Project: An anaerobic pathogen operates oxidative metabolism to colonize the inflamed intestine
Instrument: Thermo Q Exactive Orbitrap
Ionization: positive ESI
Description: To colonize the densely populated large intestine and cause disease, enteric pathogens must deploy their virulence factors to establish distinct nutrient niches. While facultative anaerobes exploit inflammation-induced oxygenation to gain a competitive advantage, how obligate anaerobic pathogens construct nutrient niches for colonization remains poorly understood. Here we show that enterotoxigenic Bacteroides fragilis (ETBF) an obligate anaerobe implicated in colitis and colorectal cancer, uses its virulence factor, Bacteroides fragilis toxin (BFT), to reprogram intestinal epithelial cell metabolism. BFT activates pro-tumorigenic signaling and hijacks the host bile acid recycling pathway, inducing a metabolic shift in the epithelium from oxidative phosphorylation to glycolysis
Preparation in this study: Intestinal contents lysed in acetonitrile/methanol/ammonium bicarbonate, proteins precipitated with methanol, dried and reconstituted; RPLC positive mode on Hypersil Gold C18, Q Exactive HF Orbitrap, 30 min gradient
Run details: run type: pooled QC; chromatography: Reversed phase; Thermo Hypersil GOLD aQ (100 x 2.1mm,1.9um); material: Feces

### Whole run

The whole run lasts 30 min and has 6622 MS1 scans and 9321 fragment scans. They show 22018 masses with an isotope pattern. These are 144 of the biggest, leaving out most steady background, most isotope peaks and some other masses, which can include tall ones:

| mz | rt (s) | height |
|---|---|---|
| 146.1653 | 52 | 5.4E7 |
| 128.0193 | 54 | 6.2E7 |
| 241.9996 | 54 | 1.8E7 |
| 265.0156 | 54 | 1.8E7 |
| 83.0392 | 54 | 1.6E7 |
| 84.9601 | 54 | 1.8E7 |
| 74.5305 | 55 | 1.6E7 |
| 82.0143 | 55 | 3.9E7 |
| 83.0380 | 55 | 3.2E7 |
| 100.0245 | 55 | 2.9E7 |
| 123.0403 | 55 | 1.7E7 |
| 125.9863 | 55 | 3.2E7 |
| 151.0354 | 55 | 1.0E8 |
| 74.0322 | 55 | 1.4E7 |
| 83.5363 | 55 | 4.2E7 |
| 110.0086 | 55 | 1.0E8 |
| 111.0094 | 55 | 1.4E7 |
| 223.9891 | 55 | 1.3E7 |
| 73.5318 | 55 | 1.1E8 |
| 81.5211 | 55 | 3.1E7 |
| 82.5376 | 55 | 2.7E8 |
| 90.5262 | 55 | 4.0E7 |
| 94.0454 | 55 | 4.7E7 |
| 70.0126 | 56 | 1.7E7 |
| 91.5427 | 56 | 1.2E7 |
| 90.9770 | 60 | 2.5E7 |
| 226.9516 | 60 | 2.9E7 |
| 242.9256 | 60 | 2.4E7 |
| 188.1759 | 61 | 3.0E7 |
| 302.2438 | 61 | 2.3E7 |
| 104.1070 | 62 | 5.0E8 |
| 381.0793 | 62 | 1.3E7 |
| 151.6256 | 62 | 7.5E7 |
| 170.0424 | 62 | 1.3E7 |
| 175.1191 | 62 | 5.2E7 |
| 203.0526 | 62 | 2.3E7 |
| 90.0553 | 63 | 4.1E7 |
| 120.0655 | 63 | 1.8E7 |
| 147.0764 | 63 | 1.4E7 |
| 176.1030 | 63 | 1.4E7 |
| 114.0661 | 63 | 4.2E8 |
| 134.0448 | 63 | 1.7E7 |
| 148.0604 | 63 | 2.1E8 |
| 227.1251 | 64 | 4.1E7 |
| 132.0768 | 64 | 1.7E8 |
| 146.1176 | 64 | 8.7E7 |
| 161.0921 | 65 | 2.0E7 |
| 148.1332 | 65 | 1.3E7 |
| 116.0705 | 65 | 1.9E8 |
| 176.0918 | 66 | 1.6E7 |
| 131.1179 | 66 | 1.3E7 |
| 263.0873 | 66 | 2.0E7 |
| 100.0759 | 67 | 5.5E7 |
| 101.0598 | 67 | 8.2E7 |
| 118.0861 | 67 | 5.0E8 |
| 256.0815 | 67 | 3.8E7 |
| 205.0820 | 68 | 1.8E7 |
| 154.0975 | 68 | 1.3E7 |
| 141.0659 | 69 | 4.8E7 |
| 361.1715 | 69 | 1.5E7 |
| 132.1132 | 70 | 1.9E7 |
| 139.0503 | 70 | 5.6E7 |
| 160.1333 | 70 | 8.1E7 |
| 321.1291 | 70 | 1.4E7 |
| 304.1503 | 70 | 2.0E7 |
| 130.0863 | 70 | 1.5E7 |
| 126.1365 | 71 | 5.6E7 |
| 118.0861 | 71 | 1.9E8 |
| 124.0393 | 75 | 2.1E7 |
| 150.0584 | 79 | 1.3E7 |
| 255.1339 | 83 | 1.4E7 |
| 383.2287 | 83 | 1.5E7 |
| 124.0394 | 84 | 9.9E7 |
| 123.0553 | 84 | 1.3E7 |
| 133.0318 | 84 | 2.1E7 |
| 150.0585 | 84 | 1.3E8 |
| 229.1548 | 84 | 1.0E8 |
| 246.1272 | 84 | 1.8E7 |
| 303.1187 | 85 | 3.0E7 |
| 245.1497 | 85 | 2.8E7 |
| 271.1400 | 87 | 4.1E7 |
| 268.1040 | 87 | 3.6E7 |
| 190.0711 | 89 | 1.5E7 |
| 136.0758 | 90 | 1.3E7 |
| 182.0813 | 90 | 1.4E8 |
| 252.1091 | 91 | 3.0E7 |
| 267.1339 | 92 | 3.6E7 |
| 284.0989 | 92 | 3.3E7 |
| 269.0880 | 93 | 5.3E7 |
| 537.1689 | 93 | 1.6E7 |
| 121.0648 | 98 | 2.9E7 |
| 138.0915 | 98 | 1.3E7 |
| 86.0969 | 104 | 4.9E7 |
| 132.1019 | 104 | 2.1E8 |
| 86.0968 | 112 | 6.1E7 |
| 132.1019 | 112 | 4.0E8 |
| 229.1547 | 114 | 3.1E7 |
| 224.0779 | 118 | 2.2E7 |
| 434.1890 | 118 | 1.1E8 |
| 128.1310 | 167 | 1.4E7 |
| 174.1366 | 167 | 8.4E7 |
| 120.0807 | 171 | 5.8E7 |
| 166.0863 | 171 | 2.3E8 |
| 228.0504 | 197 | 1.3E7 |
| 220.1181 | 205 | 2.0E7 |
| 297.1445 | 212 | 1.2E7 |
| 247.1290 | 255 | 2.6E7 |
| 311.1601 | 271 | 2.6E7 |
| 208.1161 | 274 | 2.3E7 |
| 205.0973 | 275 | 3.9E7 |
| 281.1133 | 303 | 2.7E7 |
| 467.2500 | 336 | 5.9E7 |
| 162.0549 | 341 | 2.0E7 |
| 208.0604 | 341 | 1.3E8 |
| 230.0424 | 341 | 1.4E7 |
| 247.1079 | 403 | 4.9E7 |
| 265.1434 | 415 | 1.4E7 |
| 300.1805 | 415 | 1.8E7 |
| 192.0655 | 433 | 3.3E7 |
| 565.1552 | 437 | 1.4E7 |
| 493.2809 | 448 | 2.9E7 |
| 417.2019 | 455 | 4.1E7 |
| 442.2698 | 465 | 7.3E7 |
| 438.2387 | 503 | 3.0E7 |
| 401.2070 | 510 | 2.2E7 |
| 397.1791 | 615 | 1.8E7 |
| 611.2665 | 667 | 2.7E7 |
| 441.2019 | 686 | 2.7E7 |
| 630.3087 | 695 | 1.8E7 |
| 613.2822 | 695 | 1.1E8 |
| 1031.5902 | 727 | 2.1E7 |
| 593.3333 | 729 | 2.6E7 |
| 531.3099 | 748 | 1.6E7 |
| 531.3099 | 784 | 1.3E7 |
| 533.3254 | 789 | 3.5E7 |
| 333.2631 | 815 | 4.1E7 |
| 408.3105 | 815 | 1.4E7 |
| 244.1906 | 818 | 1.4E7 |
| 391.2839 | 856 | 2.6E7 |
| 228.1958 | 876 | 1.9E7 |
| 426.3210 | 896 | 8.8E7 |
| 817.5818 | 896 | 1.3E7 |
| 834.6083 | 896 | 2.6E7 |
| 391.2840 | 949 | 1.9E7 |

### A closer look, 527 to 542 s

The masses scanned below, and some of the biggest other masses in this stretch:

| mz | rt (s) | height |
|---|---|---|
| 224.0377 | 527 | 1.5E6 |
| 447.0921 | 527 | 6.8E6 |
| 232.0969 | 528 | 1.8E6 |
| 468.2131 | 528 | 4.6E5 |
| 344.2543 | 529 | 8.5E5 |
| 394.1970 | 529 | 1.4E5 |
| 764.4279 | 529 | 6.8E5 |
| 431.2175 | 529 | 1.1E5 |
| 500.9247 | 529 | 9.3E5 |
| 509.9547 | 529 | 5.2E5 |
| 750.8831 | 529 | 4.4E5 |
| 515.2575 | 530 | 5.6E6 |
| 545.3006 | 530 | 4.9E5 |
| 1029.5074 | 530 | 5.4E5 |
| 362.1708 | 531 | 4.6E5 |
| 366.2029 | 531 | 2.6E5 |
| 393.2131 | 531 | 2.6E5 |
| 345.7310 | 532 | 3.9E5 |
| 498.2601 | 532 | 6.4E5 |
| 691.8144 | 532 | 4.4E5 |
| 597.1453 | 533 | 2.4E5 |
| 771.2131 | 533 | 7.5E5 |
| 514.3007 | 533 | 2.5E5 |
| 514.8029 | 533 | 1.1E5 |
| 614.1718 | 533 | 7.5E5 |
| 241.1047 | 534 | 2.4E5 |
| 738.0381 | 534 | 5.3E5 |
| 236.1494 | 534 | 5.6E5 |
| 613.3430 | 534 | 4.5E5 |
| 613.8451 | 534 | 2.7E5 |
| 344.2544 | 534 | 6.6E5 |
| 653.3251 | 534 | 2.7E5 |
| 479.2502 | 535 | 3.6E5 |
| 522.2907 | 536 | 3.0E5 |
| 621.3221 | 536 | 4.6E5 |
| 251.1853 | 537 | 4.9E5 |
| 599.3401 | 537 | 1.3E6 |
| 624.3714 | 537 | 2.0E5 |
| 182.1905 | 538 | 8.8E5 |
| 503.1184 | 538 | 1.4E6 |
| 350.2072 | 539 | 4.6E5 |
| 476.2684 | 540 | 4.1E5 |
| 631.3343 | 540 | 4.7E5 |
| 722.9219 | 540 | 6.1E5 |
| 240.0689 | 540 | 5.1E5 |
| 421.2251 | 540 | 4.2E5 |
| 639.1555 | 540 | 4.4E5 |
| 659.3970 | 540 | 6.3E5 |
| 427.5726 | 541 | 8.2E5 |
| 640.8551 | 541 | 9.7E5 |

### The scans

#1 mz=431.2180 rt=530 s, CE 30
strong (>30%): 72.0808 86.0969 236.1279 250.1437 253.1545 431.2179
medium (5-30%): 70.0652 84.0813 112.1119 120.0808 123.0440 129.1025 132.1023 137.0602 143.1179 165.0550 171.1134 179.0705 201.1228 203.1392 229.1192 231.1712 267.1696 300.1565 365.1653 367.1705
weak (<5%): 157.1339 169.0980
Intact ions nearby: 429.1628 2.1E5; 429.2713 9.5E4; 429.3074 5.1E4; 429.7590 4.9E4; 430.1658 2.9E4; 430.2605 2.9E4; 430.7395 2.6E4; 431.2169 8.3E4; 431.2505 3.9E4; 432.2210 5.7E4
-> Low-mass fragments fit 171.1134 C8H15N2O2+, 143.1179 C7H15N2O+, 137.0602 C8H9O2+, 132.1023 C6H14NO2+, 129.1025 C6H13N2O+, 123.0440 C7H7O2+, 120.0808 C8H10N+, 112.1119 C7H14N+, 86.0969 C5H12N+, 84.0813 C5H10N+, 72.0808 C4H10N+, 70.0652 C4H8N+. Commonly read as 86.0969 (leucine or isoleucine immonium), 84.0813 (lysine or pipecolate immonium), 70.0652 (proline immonium), though other structures fit.

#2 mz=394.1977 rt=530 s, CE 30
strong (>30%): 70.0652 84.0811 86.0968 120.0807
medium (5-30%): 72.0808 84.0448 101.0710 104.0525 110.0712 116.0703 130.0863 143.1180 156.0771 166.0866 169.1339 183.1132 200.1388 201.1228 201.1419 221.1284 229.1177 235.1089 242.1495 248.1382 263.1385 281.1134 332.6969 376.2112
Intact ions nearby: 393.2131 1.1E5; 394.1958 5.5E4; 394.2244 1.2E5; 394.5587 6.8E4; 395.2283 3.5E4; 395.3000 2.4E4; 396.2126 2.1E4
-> [M+H]+ of C19H27N3O6; a weak lead is Asp-Leu-Phe, CC(C)CC(NC(=O)C(N)CC(=O)O)C(=O)NC(Cc1ccccc1)C(=O)O or something close to it. The spectrum may be mixed.
Peak formulas, by exact mass: 281.1134: C13H17N2O5+; 263.1385: C14H19N2O3+; 242.1495: C11H20N3O3+; 229.1177: C10H17N2O4+; 221.1284: C12H17N2O2+; 201.1228: C9H17N2O3+; 200.1388: C9H18N3O2+; 183.1132: C9H15N2O2+; 169.1339: C9H17N2O+; 166.0866: C9H12NO2+; 156.0771: C6H10N3O2+; 143.1180: C7H15N2O+; 130.0863: C6H12NO2+; 120.0807: C8H10N+; 116.0703: C5H10NO2+; 110.0712: C5H8N3+; 101.0710: C4H9N2O+; 86.0968: C5H12N+; 84.0811: C5H10N+; 84.0448: C4H6NO+; 72.0808: C4H10N+; 70.0652: C4H8N+

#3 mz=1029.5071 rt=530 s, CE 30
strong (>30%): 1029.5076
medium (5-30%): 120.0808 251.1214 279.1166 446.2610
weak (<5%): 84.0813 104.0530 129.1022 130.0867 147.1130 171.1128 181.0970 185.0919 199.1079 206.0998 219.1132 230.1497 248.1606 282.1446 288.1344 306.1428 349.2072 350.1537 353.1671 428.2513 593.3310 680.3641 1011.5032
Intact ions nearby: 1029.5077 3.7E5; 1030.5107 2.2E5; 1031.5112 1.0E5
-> Tentative composition C48H73N10O13S+.
Peak formulas, by exact mass: 1029.5076: C48H73N10O13S+ precursor; 353.1671: C12H25N4O8+; 306.1428: C11H16N9O2+; 282.1446: C13H20N3O4+; 248.1606: C10H22N3O4+; 230.1497: C10H20N3O3+; 171.1128: C8H15N2O2+; 147.1130: C6H15N2O2+; 130.0867: C6H12NO2+; 129.1022: C6H13N2O+; 120.0808: C8H10N+; 104.0530: C4H10NS+; 84.0813: C5H10N+
Ranked candidates for C48H72N10O13S [M+H]+: CSCCC(N)C(=O)NC(Cc1ccccc1)C(=O)NC(C)C(=O)NC(CO)C(=O)NC(Cc1ccccc1)C(=O)N1CCCC1C(=O)NC(C(=O)NC(C(=O)NC(CCCCN)C(=O)O)C(C)O)C(C)O (in silico): 12%; none of these: 88%

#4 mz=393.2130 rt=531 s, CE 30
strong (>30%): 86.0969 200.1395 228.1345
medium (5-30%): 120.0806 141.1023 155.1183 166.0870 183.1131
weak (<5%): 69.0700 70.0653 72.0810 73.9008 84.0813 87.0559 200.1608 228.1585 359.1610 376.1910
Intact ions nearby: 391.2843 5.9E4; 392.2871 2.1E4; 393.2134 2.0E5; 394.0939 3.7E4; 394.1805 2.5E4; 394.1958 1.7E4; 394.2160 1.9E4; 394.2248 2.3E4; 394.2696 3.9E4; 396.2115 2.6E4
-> Ion C19H29N4O5+, likely [M+H]+ of C19H28N4O5; structure open. Likely class: Polypeptides.
Peak formulas, by exact mass: 228.1345: C10H18N3O3+; 200.1395: C9H18N3O2+; 183.1131: C9H15N2O2+; 166.0870: C9H12NO2+; 155.1183: C8H15N2O+; 141.1023: C7H13N2O+; 120.0806: C8H10N+; 86.0969: C5H12N+; 70.0653: C4H8N+
Ranked candidates for C19H28N4O5 [M+H]+: Asn-Ile-Phe, CCC(C)C(NC(=O)C(N)CC(N)=O)C(=O)NC(Cc1ccccc1)C(=O)O: 6%; Asn-Leu-Phe, CC(C)CC(NC(=O)C(N)CC(N)=O)C(=O)NC(Cc1ccccc1)C(=O)O: 5%; none of these: 89%

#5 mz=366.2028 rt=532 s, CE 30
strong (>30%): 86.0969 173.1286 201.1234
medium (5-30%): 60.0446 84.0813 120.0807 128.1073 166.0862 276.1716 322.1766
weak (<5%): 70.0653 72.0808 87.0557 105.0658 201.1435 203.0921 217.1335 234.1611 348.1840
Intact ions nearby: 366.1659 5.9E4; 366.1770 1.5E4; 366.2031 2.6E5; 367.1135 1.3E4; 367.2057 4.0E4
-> [M+H]+ of C18H27N3O5; a weak lead is Ser-Leu-Phe, CC(C)CC(NC(=O)C(N)CO)C(=O)NC(Cc1ccccc1)C(=O)O or something close to it. Likely class: Polypeptides.
Peak formulas, by exact mass: 322.1766: C16H24N3O4+ (loss of C2H4O); 276.1716: C15H22N3O2+ (loss of C3H6O3); 234.1611: C13H20N3O+; 203.0921: C9H15O5+; 201.1234: C9H17N2O3+; 173.1286: C8H17N2O2+; 166.0862: C9H12NO2+; 128.1073: C7H14NO+; 120.0807: C8H10N+; 87.0557: C3H7N2O+; 86.0969: C5H12N+; 84.0813: C5H10N+; 60.0446: C2H6NO+
Ranked candidates for C18H27N3O5 [M+H]+: Ser-Leu-Phe, CC(C)CC(NC(=O)C(N)CO)C(=O)NC(Cc1ccccc1)C(=O)O: 26%; Ser-Ile-Phe, CCC(C)C(NC(=O)C(N)CO)C(=O)NC(Cc1ccccc1)C(=O)O: 7%; none of these: 67%

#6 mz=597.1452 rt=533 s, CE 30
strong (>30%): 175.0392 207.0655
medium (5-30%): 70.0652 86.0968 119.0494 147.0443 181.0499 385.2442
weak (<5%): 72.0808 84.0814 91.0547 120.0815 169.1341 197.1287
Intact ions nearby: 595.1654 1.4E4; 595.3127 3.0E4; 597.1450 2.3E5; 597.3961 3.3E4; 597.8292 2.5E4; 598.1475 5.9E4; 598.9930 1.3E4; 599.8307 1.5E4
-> Tentative composition C26H29O16+. This ion alone may not settle the call.
Peak formulas, by exact mass: 207.0655: C11H11O4+; 181.0499: C9H9O4+; 175.0392: C10H7O3+; 147.0443: C9H7O2+; 119.0494: C8H7O+

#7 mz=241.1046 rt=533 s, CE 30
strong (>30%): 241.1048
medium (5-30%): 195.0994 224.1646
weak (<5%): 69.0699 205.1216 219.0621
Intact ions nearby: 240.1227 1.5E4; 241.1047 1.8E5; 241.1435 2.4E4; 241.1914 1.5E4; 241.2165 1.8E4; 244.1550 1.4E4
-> Ion formula C10H18NaO5+; adduct and structure open. This ion alone may not settle the call.

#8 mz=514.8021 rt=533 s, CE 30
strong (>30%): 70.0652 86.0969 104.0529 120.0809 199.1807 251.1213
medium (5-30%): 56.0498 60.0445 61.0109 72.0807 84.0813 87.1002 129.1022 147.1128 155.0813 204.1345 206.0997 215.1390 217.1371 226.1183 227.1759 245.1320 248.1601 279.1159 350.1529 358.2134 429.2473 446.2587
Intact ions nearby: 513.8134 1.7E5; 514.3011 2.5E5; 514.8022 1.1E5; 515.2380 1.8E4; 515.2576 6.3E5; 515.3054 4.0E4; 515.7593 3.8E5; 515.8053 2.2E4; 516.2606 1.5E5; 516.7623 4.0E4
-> Low-mass fragments fit 155.0813 C7H11N2O2+, 147.1128 C6H15N2O2+, 129.1022 C6H13N2O+, 120.0809 C8H10N+, 86.0969 C5H12N+, 84.0813 C5H10N+, 72.0807 C4H10N+, 70.0652 C4H8N+, 60.0445 C2H6NO+, 56.0498 C3H6N+. Commonly read as 120.0809 (phenylalanine immonium), 86.0969 (leucine or isoleucine immonium), 84.0813 (lysine or pipecolate immonium), though other structures fit. The spectrum may be mixed.

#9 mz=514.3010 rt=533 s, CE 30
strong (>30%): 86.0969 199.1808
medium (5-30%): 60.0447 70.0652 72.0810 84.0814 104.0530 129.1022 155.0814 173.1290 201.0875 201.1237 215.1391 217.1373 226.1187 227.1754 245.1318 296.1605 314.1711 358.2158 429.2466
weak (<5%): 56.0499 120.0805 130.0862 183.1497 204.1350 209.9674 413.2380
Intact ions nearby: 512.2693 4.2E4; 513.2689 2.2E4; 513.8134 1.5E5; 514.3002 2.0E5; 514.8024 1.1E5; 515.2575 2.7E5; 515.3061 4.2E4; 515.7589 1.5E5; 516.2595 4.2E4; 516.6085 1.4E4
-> Low-mass fragments fit 173.1290 C8H17N2O2+, 155.0814 C7H11N2O2+, 129.1022 C6H13N2O+, 86.0969 C5H12N+, 84.0814 C5H10N+, 72.0810 C4H10N+, 70.0652 C4H8N+, 60.0447 C2H6NO+. Commonly read as 86.0969 (leucine or isoleucine immonium), 84.0814 (lysine or pipecolate immonium), 70.0652 (proline immonium), though other structures fit. The spectrum may be mixed.

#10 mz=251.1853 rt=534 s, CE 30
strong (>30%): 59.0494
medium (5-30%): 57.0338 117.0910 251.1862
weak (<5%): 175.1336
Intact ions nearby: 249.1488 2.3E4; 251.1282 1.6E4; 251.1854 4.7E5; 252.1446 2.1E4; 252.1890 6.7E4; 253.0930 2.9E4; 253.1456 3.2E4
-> Tentatively Tetrapropylene glycol, CC(O)COC(C)COC(C)COC(C)CO (C12H26O5, [M+H]+). Likely class: Organooxygen compounds.
Peak formulas, by exact mass: 251.1862: C12H27O5+ precursor; 117.0910: C6H13O2+; 59.0494: C3H7O+; 57.0338: C3H5O+
Ranked candidates for C12H26O5 [M+H]+: Tetrapropylene glycol, CC(O)COC(C)COC(C)COC(C)CO: 54%; CC(O)COCC(C)OC(C)COCC(C)O: 7%; 1-[2-[2-(2-hydroxypropoxy)propoxy]propoxy]propan-2-ol, CC(O)COCC(C)OCC(C)OCC(C)O: 6%; 3-[3-[3-(3-hydroxypropoxy)propoxy]propoxy]propan-1-ol, OCCCOCCCOCCCOCCCO: 4%; none of these: 29%

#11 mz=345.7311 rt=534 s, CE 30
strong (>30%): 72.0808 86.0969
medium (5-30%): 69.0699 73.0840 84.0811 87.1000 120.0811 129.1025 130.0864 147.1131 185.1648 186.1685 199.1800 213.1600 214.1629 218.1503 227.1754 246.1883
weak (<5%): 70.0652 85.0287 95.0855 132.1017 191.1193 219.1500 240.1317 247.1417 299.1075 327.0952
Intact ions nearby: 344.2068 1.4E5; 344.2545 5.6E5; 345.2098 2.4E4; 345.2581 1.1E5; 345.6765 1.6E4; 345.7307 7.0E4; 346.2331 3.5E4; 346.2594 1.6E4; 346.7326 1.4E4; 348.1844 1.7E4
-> Low-mass fragments fit 130.0864 C6H12NO2+, 129.1025 C6H13N2O+, 120.0811 C8H10N+, 86.0969 C5H12N+, 84.0811 C5H10N+, 72.0808 C4H10N+, 69.0699 C5H9+. Commonly read as 86.0969 (leucine or isoleucine immonium), though other structures fit. The spectrum may be mixed.

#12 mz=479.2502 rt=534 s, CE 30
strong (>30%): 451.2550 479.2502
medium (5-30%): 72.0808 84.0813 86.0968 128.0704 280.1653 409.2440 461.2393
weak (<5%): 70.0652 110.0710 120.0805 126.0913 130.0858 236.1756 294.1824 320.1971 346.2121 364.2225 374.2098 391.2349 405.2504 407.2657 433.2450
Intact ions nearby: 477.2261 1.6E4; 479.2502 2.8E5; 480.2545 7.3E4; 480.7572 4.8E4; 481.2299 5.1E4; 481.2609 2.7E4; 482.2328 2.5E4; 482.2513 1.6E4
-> Precursor loses CO to 451.2550. Ranked ion formulas (unconfirmed): C23H35N4O7+, score 0.60. Top candidate: [M+H]+ of C23H34N4O7. Assuming C23H35N4O7+: assigned ions: 461.2393 C23H33N4O6+, 451.2550 C22H35N4O6+, 409.2440 C20H33N4O5+, 364.2225 C19H30N3O4+, 346.2121 C19H28N3O3+, 280.1653 C14H22N3O3+, 130.0858 C6H12NO2+, 128.0704 C6H10NO2+, 86.0968 C5H12N+, 84.0813 C5H10N+, 72.0808 C4H10N+, 70.0652 C4H8N+.

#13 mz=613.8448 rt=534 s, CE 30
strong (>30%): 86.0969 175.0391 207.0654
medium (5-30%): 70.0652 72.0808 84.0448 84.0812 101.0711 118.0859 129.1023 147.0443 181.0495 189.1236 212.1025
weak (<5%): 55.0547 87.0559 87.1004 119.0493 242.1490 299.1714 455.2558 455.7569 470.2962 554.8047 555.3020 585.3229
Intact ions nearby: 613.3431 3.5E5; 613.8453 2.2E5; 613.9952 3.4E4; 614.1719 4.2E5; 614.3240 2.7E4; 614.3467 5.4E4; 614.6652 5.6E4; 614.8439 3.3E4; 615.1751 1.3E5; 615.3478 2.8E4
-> Low-mass fragments fit 129.1023 C6H13N2O+, 118.0859 C5H12NO2+, 101.0711 C4H9N2O+, 86.0969 C5H12N+, 84.0812 C5H10N+, 84.0448 C4H6NO+, 72.0808 C4H10N+, 70.0652 C4H8N+. Commonly read as 86.0969 (leucine or isoleucine immonium), 84.0812 (lysine or pipecolate immonium), though other structures fit. The spectrum may be mixed.

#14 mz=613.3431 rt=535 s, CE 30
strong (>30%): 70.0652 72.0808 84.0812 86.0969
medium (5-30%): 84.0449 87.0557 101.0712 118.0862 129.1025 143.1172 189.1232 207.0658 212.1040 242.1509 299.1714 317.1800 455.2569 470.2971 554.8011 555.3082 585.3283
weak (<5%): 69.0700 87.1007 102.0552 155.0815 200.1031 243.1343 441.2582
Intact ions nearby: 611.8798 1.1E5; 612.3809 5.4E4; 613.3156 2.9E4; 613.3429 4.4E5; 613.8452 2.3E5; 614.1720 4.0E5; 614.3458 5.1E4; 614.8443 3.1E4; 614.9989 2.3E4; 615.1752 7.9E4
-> Low-mass fragments fit 129.1025 C6H13N2O+, 118.0862 C5H12NO2+, 101.0712 C4H9N2O+, 87.0557 C3H7N2O+, 86.0969 C5H12N+, 84.0812 C5H10N+, 84.0449 C4H6NO+, 72.0808 C4H10N+, 70.0652 C4H8N+. Commonly read as 86.0969 (leucine or isoleucine immonium), 84.0812 (lysine or pipecolate immonium), 84.0449 (glutamate or glutamine fragment), though other structures fit.

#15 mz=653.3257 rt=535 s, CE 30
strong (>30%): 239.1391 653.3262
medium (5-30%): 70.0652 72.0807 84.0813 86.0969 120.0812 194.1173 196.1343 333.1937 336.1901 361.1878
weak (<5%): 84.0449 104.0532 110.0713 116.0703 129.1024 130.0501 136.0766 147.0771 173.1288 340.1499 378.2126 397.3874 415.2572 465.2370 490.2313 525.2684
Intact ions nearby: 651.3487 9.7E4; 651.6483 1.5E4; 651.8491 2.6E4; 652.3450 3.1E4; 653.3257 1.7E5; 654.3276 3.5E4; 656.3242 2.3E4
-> Low-mass fragments fit 173.1288 C8H17N2O2+, 130.0501 C5H8NO3+, 129.1024 C6H13N2O+, 120.0812 C8H10N+, 116.0703 C5H10NO2+, 110.0713 C5H8N3+, 86.0969 C5H12N+, 84.0813 C5H10N+, 84.0449 C4H6NO+, 72.0807 C4H10N+, 70.0652 C4H8N+. Commonly read as 120.0812 (phenylalanine immonium), 86.0969 (leucine or isoleucine immonium), 84.0813 (lysine or pipecolate immonium), though other structures fit.

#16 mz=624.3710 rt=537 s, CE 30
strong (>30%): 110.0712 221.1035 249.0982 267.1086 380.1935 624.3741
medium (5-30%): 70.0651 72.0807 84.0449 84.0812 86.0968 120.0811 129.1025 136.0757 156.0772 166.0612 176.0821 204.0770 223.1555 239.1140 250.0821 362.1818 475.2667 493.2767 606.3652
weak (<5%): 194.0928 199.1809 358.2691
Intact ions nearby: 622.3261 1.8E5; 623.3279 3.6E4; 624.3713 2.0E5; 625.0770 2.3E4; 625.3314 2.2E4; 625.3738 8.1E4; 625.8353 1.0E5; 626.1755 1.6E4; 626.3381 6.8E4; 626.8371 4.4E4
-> Ion C29H50N7O8+, likely [M+H]+ of C29H49N7O8; structure open.
Peak formulas, by exact mass: 624.3741: C29H50N7O8+ precursor; 493.2767: C23H37N6O6+; 475.2667: C23H35N6O5+; 380.1935: C17H26N5O5+; 267.1086: C11H15N4O4+; 250.0821: C11H12N3O4+; 249.0982: C11H13N4O3+; 239.1140: C10H15N4O3+; 223.1555: C11H19N4O+; 221.1035: C10H13N4O2+; 204.0770: C10H10N3O2+; 199.1809: C11H23N2O+; 176.0821: C9H10N3O+; 166.0612: C7H8N3O2+; 156.0772: C6H10N3O2+; 136.0757: C8H10NO+; 129.1025: C6H13N2O+; 120.0811: C8H10N+; 110.0712: C5H8N3+; 86.0968: C5H12N+; 84.0812: C5H10N+; 84.0449: C4H6NO+; 72.0807: C4H10N+; 70.0651: C4H8N+

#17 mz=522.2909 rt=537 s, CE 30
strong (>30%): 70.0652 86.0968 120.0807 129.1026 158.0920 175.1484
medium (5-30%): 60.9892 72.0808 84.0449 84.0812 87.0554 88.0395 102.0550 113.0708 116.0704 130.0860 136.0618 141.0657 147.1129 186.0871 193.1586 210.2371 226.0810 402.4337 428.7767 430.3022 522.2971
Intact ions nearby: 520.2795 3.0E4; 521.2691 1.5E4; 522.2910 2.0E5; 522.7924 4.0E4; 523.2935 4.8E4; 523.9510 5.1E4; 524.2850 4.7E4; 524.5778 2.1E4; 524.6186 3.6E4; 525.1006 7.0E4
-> Low-mass fragments fit 158.0920 C6H12N3O2+, 147.1129 C6H15N2O2+, 141.0657 C6H9N2O2+, 136.0618 C5H6N5+, 130.0860 C6H12NO2+, 129.1026 C6H13N2O+, 120.0807 C8H10N+, 116.0704 C5H10NO2+, 113.0708 C5H9N2O+, 102.0550 C4H8NO2+, 88.0395 C3H6NO2+, 87.0554 C3H7N2O+, 86.0968 C5H12N+, 84.0812 C5H10N+, 84.0449 C4H6NO+, 72.0808 C4H10N+, 70.0652 C4H8N+. Commonly read as 136.0618 (protonated adenine), 120.0807 (phenylalanine immonium), 86.0968 (leucine or isoleucine immonium), though other structures fit.

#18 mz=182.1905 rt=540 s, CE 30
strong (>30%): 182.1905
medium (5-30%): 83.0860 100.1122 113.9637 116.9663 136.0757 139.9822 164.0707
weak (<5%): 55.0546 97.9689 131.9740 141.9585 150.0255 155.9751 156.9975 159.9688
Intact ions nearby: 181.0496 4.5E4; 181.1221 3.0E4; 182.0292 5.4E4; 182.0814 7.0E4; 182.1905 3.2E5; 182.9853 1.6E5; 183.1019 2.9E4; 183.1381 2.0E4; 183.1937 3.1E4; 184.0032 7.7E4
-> Ion formula C12H24N+; adduct and structure open.

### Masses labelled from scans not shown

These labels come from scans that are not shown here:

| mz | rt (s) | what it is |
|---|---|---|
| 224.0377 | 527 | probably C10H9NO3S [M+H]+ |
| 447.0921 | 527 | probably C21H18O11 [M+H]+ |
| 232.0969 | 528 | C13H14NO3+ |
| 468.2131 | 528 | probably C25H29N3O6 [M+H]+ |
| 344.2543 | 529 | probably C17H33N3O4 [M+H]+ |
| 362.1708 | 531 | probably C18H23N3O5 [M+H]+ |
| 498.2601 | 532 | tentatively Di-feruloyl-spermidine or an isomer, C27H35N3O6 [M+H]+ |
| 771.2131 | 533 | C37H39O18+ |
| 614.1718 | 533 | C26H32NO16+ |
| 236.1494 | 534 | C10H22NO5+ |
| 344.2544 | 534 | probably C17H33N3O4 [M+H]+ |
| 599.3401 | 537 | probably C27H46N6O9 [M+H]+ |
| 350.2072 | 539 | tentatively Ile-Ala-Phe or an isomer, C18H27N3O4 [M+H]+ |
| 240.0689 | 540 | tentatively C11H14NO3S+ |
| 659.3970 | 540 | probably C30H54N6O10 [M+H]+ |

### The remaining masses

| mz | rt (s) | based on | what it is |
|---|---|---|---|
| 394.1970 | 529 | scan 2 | tentatively Asp-Leu-Phe or an isomer, C19H27N3O6 [M+H]+ (the spectrum may be mixed) |
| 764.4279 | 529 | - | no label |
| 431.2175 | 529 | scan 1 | no label |
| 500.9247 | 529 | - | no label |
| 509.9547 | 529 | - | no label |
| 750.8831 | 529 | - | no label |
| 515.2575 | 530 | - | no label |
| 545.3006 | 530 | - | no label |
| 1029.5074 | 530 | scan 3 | tentatively C48H73N10O13S+ |
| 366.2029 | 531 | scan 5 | tentatively Ser-Leu-Phe or an isomer, C18H27N3O5 [M+H]+ |
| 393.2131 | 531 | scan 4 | probably C19H28N4O5 [M+H]+ |
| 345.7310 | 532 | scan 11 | no label |
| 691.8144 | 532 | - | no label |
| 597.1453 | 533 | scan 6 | tentatively C26H29O16+ |
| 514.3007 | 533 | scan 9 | no label |
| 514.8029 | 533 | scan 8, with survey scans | probably an isotope peak of 514.3007 |
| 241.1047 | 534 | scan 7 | probably C10H18NaO5+ |
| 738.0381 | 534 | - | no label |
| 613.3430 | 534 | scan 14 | no label |
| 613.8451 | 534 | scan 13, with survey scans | probably an isotope peak of 613.3430 |
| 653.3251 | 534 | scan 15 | no label |
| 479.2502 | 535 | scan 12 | no label |
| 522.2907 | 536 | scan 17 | no label |
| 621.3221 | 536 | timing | probably [M+Na]+ of the molecule that gives 599.3401 (C27H46N6O9) |
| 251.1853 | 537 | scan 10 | tentatively Tetrapropylene glycol, C12H26O5 [M+H]+, usually a lab contaminant |
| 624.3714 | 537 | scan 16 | probably C29H49N7O8 [M+H]+ |
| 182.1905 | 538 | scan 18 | probably C12H24N+ |
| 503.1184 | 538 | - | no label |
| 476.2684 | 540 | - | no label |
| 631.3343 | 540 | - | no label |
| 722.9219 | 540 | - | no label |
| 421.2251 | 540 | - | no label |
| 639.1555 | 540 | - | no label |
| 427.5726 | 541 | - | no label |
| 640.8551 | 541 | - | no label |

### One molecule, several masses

- At 537 s, 2 masses probably come from one molecule, C27H46N6O9: 599.3401 [M+H]+ and 621.3221 [M+Na]+.